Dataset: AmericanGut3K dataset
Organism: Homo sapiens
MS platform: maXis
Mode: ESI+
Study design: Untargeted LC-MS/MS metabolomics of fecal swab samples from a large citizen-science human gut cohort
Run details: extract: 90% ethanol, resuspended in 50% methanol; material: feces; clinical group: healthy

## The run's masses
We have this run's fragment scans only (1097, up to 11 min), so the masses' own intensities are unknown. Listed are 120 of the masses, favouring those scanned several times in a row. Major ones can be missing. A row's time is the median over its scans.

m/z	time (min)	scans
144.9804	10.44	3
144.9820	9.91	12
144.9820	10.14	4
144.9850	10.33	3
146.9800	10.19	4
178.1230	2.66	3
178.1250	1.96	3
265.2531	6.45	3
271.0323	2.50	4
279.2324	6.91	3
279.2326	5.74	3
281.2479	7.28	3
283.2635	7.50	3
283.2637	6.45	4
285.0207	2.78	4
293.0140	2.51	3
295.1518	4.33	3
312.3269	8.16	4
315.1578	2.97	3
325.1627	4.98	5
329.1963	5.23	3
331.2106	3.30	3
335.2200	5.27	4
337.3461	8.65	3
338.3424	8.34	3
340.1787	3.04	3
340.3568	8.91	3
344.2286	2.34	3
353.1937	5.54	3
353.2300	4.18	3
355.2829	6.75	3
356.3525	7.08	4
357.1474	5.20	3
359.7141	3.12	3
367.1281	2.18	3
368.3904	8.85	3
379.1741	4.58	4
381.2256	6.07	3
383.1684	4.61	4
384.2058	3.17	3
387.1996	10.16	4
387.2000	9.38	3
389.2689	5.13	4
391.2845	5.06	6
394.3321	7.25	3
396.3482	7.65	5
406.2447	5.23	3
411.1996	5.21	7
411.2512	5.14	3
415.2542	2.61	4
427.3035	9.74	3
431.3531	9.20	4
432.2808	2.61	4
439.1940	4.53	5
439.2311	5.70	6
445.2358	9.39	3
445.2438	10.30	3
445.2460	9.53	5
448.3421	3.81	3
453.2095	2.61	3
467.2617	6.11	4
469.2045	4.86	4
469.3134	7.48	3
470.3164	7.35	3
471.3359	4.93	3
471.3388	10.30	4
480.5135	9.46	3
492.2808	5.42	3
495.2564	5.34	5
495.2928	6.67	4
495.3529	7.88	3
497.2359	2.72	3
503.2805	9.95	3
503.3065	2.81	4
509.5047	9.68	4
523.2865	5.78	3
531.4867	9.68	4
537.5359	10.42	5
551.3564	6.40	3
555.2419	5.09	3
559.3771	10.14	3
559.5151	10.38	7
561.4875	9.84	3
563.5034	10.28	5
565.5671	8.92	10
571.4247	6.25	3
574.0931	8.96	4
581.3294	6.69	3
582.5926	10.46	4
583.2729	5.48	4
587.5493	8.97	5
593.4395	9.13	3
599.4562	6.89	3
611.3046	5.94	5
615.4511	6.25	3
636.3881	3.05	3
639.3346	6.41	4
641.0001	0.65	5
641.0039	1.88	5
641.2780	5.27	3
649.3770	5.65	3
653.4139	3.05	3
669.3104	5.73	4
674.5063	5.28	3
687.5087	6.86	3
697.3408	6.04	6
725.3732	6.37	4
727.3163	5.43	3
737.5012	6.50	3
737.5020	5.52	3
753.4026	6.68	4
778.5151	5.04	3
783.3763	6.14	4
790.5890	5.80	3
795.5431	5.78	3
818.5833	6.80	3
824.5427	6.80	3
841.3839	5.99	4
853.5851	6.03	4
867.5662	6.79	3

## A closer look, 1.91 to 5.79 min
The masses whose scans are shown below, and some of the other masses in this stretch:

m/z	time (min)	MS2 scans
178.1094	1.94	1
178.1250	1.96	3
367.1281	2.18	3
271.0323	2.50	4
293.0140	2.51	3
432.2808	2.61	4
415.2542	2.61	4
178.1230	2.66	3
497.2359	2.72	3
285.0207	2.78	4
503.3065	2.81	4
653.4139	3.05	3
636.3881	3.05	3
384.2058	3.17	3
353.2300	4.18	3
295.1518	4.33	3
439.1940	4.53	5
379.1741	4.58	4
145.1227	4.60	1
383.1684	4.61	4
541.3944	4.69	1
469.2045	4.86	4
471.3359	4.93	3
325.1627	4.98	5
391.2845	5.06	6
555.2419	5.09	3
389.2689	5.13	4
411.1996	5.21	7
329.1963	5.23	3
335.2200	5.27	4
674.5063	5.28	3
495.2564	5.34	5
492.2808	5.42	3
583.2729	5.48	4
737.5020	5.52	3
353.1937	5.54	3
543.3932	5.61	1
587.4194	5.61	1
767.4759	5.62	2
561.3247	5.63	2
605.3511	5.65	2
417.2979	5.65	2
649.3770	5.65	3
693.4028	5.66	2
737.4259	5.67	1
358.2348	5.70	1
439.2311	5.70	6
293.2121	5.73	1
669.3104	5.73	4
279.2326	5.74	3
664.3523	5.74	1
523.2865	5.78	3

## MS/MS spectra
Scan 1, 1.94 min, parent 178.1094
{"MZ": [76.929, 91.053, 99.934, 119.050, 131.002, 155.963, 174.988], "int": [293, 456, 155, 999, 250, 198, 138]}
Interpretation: Best ion formula, uncertain: C8H12N5+. This scan alone may not settle the call.

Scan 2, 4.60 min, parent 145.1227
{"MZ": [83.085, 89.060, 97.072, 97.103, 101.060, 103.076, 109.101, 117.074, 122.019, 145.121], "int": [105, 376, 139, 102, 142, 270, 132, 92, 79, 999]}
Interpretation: C8H17O2+; most likely C8H16O2 as [M+H]+. No structure assigned. Likely class: Fatty Acyls.
Peak assignments:
83.085 C6H11+ (loss of C2H6O2)
101.060 C5H9O2+ (loss of C3H8)
103.076 C5H11O2+ (loss of C3H6)
109.101 C8H13+ (loss of 2 H2O)
145.121 precursor
Candidates for C8H16O2 [M+H]+, with the chance of each:
octanoate, CCCCCCCC(=O)O (0.47)
6-Methylheptanoic acid, CC(C)CCCCC(=O)O (0.12)
5-Methylheptanoic acid, CCC(C)CCCC(=O)O (0.04)
none of these (0.37)

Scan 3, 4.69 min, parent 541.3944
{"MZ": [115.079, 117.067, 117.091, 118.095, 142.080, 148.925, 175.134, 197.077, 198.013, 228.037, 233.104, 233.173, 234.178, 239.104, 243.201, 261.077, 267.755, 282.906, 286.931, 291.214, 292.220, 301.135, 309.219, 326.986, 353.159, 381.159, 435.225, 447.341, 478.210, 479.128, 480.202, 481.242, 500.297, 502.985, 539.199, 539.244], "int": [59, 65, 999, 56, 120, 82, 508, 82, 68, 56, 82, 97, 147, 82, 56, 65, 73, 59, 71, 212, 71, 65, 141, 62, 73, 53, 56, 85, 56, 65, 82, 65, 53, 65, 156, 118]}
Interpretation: [M+H]+ of C27H56O10: PPG (9), CC(O)COC(C)COC(C)COC(C)COC(C)COC(C)COC(C)COC(C)COC(C)CO. Likely class: Organooxygen compounds.
Peak assignments:
117.091 C6H13O2+
175.134 C9H19O3+
233.173 C12H25O4+
291.214 C15H31O5+
Candidates for C27H56O10 [M+H]+, with the chance of each:
PPG (9), CC(O)COC(C)COC(C)COC(C)COC(C)COC(C)COC(C)COC(C)COC(C)CO (0.90)
none of these (0.10)

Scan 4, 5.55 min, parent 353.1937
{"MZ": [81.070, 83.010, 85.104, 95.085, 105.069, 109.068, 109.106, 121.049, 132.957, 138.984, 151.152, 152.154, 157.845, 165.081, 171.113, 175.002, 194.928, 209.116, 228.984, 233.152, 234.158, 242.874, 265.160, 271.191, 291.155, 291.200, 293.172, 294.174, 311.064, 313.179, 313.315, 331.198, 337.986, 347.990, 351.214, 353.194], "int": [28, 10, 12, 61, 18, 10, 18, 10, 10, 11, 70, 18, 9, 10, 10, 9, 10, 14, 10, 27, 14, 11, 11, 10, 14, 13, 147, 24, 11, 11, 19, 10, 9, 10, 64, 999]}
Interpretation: Ion formula C17H30NaO6+; adduct and structure open. This scan alone may not settle the call.
Peak assignments:
81.070 C6H9+
83.010 C2H4NaO2+
95.085 C7H11+
105.069 C8H9+
121.049 C4H9O4+
209.116 C12H17O3+
271.191 C15H27O4+ (loss of C2H3NaO2)
291.155 C15H24NaO4+ (loss of C2H6O2)
293.172 C15H26NaO4+ (loss of C2H4O2)
353.194 precursor

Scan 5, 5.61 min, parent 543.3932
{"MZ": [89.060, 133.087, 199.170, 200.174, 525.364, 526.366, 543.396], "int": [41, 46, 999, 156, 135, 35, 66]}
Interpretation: Best ion formula, uncertain: C36H51N2O2+. This ion alone may not settle the call.
Peak assignments:
199.170 C12H23O2+
543.396 precursor

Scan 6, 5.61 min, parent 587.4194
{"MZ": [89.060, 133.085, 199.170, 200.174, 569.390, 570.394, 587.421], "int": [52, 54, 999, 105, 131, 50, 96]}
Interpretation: Small ions: 89.060 C4H9O2+. Ranked ion formulas (unconfirmed): C30H59N4O5S+, score 0.14; C33H55N4O5+, score 0.08.

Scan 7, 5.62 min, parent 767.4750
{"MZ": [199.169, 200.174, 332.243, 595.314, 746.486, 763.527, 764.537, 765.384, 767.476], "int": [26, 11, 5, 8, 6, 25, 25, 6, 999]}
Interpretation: Best ion formula, uncertain: C36H72NaO15+. This scan alone may not settle the call.

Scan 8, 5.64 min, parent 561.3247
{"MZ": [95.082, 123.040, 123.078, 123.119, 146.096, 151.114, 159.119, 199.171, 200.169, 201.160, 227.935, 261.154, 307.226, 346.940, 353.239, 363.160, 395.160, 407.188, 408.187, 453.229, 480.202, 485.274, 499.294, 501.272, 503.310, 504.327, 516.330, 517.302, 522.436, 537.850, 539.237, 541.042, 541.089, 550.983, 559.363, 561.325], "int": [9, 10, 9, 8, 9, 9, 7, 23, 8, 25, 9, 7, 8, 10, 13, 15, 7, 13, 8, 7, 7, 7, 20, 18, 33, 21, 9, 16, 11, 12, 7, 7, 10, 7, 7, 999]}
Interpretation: Ion formula C26H50NaO11+; adduct and structure open. This scan alone may not settle the call.

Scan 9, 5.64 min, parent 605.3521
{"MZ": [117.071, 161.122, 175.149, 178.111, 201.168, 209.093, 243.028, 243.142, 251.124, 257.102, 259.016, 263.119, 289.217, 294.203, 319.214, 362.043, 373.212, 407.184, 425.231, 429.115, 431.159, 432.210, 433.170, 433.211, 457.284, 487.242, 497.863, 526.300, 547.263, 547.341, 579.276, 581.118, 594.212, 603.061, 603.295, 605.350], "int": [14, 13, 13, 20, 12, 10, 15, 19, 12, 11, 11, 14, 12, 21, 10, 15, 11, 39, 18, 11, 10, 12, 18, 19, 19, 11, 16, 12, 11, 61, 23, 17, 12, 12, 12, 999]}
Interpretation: Ion formula C28H54NaO12+; adduct and structure open. This scan alone may not settle the call.

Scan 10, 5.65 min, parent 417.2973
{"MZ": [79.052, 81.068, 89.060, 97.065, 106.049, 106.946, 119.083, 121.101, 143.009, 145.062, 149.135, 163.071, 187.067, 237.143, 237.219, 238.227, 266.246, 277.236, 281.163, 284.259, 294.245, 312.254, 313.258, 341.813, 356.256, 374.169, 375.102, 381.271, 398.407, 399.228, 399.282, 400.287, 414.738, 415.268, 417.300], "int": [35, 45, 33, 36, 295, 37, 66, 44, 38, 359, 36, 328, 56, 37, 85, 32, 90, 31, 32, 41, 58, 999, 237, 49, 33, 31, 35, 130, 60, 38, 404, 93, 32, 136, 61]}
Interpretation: C21H41N2O6+; most likely C21H40N2O6 as [M+H]+. No structure assigned. This scan alone may not settle the call.
Peak assignments:
106.049 C3H8NO3+
121.101 C9H13+
163.071 C5H11N2O4+
266.246 C17H32NO+ (loss of C4H9NO5)
284.259 C17H34NO2+ (loss of C4H7NO4)
312.254 C18H34NO3+ (loss of C3H7NO3)
399.282 C21H39N2O5+ (loss of H2O)
Candidates for C21H40N2O6 [M+H]+, with the chance of each:
CCCCCCCCCCCCCC(O)CC(=O)NCC(=O)NC(CO)C(=O)O (in silico) (0.13)
CC(C)CCCCCCCCCCC(O)CC(=O)NCC(=O)NC(CO)C(=O)O (in silico) (0.03)
none of these (0.84)

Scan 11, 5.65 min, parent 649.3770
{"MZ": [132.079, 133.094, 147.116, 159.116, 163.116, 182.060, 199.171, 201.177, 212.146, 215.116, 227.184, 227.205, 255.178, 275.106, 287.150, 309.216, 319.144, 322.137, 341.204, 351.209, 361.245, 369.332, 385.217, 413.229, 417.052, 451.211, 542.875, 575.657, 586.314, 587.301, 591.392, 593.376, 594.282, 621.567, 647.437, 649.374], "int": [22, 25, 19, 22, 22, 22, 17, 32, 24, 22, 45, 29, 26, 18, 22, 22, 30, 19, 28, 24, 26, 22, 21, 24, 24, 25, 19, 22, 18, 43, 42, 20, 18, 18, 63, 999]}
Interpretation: Best ion formula, uncertain: C30H58NaO13+. This scan alone may not settle the call.

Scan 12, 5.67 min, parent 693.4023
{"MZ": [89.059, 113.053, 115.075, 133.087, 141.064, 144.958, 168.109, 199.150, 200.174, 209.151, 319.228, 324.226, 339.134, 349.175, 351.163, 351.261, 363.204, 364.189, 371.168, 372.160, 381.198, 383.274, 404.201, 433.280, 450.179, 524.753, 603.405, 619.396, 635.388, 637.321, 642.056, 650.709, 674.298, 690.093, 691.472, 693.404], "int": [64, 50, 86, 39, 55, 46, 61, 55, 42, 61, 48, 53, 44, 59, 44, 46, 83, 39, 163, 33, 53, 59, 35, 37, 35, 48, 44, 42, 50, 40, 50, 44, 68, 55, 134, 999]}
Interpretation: Best ion formula, uncertain: C32H62NaO14+. This ion alone may not settle the call.

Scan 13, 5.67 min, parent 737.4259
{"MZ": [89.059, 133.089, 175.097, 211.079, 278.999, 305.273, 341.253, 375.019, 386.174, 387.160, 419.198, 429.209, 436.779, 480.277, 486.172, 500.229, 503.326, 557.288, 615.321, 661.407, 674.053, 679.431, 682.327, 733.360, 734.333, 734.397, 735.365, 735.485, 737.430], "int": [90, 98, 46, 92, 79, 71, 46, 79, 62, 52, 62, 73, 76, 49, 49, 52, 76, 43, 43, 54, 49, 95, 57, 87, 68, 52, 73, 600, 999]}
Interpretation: Best ion formula, uncertain: C34H66NaO15+. This ion alone may not settle the call.

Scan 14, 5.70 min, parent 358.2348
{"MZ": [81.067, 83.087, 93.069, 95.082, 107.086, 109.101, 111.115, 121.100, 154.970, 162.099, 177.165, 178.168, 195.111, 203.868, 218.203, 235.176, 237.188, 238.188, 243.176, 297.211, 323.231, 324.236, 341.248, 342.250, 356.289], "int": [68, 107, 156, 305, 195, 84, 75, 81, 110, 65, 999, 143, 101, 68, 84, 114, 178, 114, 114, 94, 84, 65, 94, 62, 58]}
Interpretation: Small ions: 109.101 C8H13+, 107.086 C8H11+, 93.069 C7H9+.

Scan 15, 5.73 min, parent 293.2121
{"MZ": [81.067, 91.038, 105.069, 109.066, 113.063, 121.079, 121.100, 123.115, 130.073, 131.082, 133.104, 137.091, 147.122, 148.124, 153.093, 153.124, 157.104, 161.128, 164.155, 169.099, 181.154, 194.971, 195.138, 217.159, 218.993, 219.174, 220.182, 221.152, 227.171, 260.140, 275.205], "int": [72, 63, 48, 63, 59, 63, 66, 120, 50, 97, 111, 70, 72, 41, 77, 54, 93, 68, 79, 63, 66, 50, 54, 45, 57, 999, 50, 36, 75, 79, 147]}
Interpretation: C18H29O3+; most likely C18H28O3 as [M+H]+. No structure assigned.
Peak assignments:
91.038 C3H7O3+
105.069 C8H9+ (loss of C10H20O3)
195.138 C12H19O2+ (loss of C6H10O)
217.159 C15H21O+ (loss of C3H8O2)
219.174 C15H23O+ (loss of C3H6O2)

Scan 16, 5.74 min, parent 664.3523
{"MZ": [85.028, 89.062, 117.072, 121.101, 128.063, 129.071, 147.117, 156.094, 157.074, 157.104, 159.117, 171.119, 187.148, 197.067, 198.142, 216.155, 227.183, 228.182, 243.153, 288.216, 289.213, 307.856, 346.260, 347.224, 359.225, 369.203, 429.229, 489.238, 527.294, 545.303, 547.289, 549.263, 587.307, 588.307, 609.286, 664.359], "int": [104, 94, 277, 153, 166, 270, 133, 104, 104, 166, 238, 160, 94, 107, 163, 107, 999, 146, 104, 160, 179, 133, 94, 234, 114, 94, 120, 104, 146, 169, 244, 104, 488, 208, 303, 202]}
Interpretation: Best ion formula, uncertain: C31H54NO14+. This ion alone may not settle the call.

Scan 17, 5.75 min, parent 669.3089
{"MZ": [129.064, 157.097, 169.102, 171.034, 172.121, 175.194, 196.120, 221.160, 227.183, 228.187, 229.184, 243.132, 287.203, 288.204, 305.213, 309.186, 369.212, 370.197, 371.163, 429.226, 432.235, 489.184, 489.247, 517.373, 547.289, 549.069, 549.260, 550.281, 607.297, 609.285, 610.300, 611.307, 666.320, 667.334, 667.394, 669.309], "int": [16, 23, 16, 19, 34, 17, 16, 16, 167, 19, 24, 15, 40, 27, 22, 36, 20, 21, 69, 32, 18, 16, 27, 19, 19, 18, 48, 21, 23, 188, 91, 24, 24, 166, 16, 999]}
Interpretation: Best ion formula, uncertain: C31H50NaO14+.

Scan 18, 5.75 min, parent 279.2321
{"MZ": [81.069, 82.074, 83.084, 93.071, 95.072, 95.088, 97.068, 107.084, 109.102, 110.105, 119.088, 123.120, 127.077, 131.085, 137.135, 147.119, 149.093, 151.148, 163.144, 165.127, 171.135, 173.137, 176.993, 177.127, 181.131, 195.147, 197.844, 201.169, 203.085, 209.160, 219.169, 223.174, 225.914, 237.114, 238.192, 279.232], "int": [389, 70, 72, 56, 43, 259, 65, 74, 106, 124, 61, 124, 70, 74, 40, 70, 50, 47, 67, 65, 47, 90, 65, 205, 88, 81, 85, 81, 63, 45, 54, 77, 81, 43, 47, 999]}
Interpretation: Ion formula C18H31O2+; adduct and structure open.

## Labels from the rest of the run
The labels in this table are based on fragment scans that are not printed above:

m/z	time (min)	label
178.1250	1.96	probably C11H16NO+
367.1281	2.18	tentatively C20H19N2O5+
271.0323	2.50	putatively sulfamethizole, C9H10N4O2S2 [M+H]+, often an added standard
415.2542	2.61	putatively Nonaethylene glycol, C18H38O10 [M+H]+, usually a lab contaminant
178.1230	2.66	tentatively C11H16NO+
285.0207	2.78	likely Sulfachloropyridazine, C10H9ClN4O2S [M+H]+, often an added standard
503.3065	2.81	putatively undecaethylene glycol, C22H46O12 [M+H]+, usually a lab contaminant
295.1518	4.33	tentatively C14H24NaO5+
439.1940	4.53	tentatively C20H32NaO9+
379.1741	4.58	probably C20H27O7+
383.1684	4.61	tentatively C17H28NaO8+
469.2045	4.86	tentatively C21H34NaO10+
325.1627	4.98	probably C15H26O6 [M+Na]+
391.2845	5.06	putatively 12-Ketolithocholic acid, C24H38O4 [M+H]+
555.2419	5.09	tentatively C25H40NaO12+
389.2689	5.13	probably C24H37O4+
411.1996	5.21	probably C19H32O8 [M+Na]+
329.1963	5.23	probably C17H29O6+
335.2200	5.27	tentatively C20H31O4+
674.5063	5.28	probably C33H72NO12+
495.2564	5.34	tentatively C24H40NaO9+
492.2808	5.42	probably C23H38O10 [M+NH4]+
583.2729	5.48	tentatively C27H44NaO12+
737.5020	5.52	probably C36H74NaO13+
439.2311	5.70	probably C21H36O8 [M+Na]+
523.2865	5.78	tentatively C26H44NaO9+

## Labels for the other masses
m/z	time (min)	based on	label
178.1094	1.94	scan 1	tentatively C8H12N5+
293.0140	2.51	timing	probably [M+Na]+ of the molecule that gives 271.0323 (putatively sulfamethizole), often an added standard
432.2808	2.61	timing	probably [M+NH4]+ of the molecule that gives 415.2542 (putatively Nonaethylene glycol), usually a lab contaminant
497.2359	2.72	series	likely a PEG-type polymer or detergent, one of a series with steps of C2H4O
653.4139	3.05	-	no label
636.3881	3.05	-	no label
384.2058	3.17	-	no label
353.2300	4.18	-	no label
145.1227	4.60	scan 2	probably C8H16O2 [M+H]+
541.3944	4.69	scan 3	PPG (9), C27H56O10 [M+H]+, usually a lab contaminant
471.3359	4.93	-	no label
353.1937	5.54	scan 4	probably C17H30NaO6+
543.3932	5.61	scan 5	tentatively C36H51N2O2+
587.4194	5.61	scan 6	no label
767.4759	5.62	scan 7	tentatively C36H72NaO15+
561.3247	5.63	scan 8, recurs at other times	probably C26H50NaO11+ (perhaps background, or a peak's tail)
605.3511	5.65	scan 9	probably C28H54NaO12+
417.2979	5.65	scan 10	probably C21H40N2O6 [M+H]+
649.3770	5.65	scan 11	tentatively C30H58NaO13+
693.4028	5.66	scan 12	tentatively C32H62NaO14+
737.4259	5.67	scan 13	tentatively C34H66NaO15+
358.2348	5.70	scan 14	no label
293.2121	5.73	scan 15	probably C18H28O3 [M+H]+
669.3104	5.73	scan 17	tentatively C31H50NaO14+
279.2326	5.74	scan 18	probably C18H31O2+
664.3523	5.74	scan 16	tentatively C31H54NO14+

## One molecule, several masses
- At 2.50 min, 2 masses probably come from one molecule, putatively sulfamethizole (C9H10N4O2S2), often an added standard: 271.0323 [M+H]+ and 293.0140 [M+Na]+.
- At 2.61 min, 2 masses probably come from one molecule, putatively Nonaethylene glycol (C18H38O10), usually a lab contaminant: 415.2542 [M+H]+ and 432.2808 [M+NH4]+.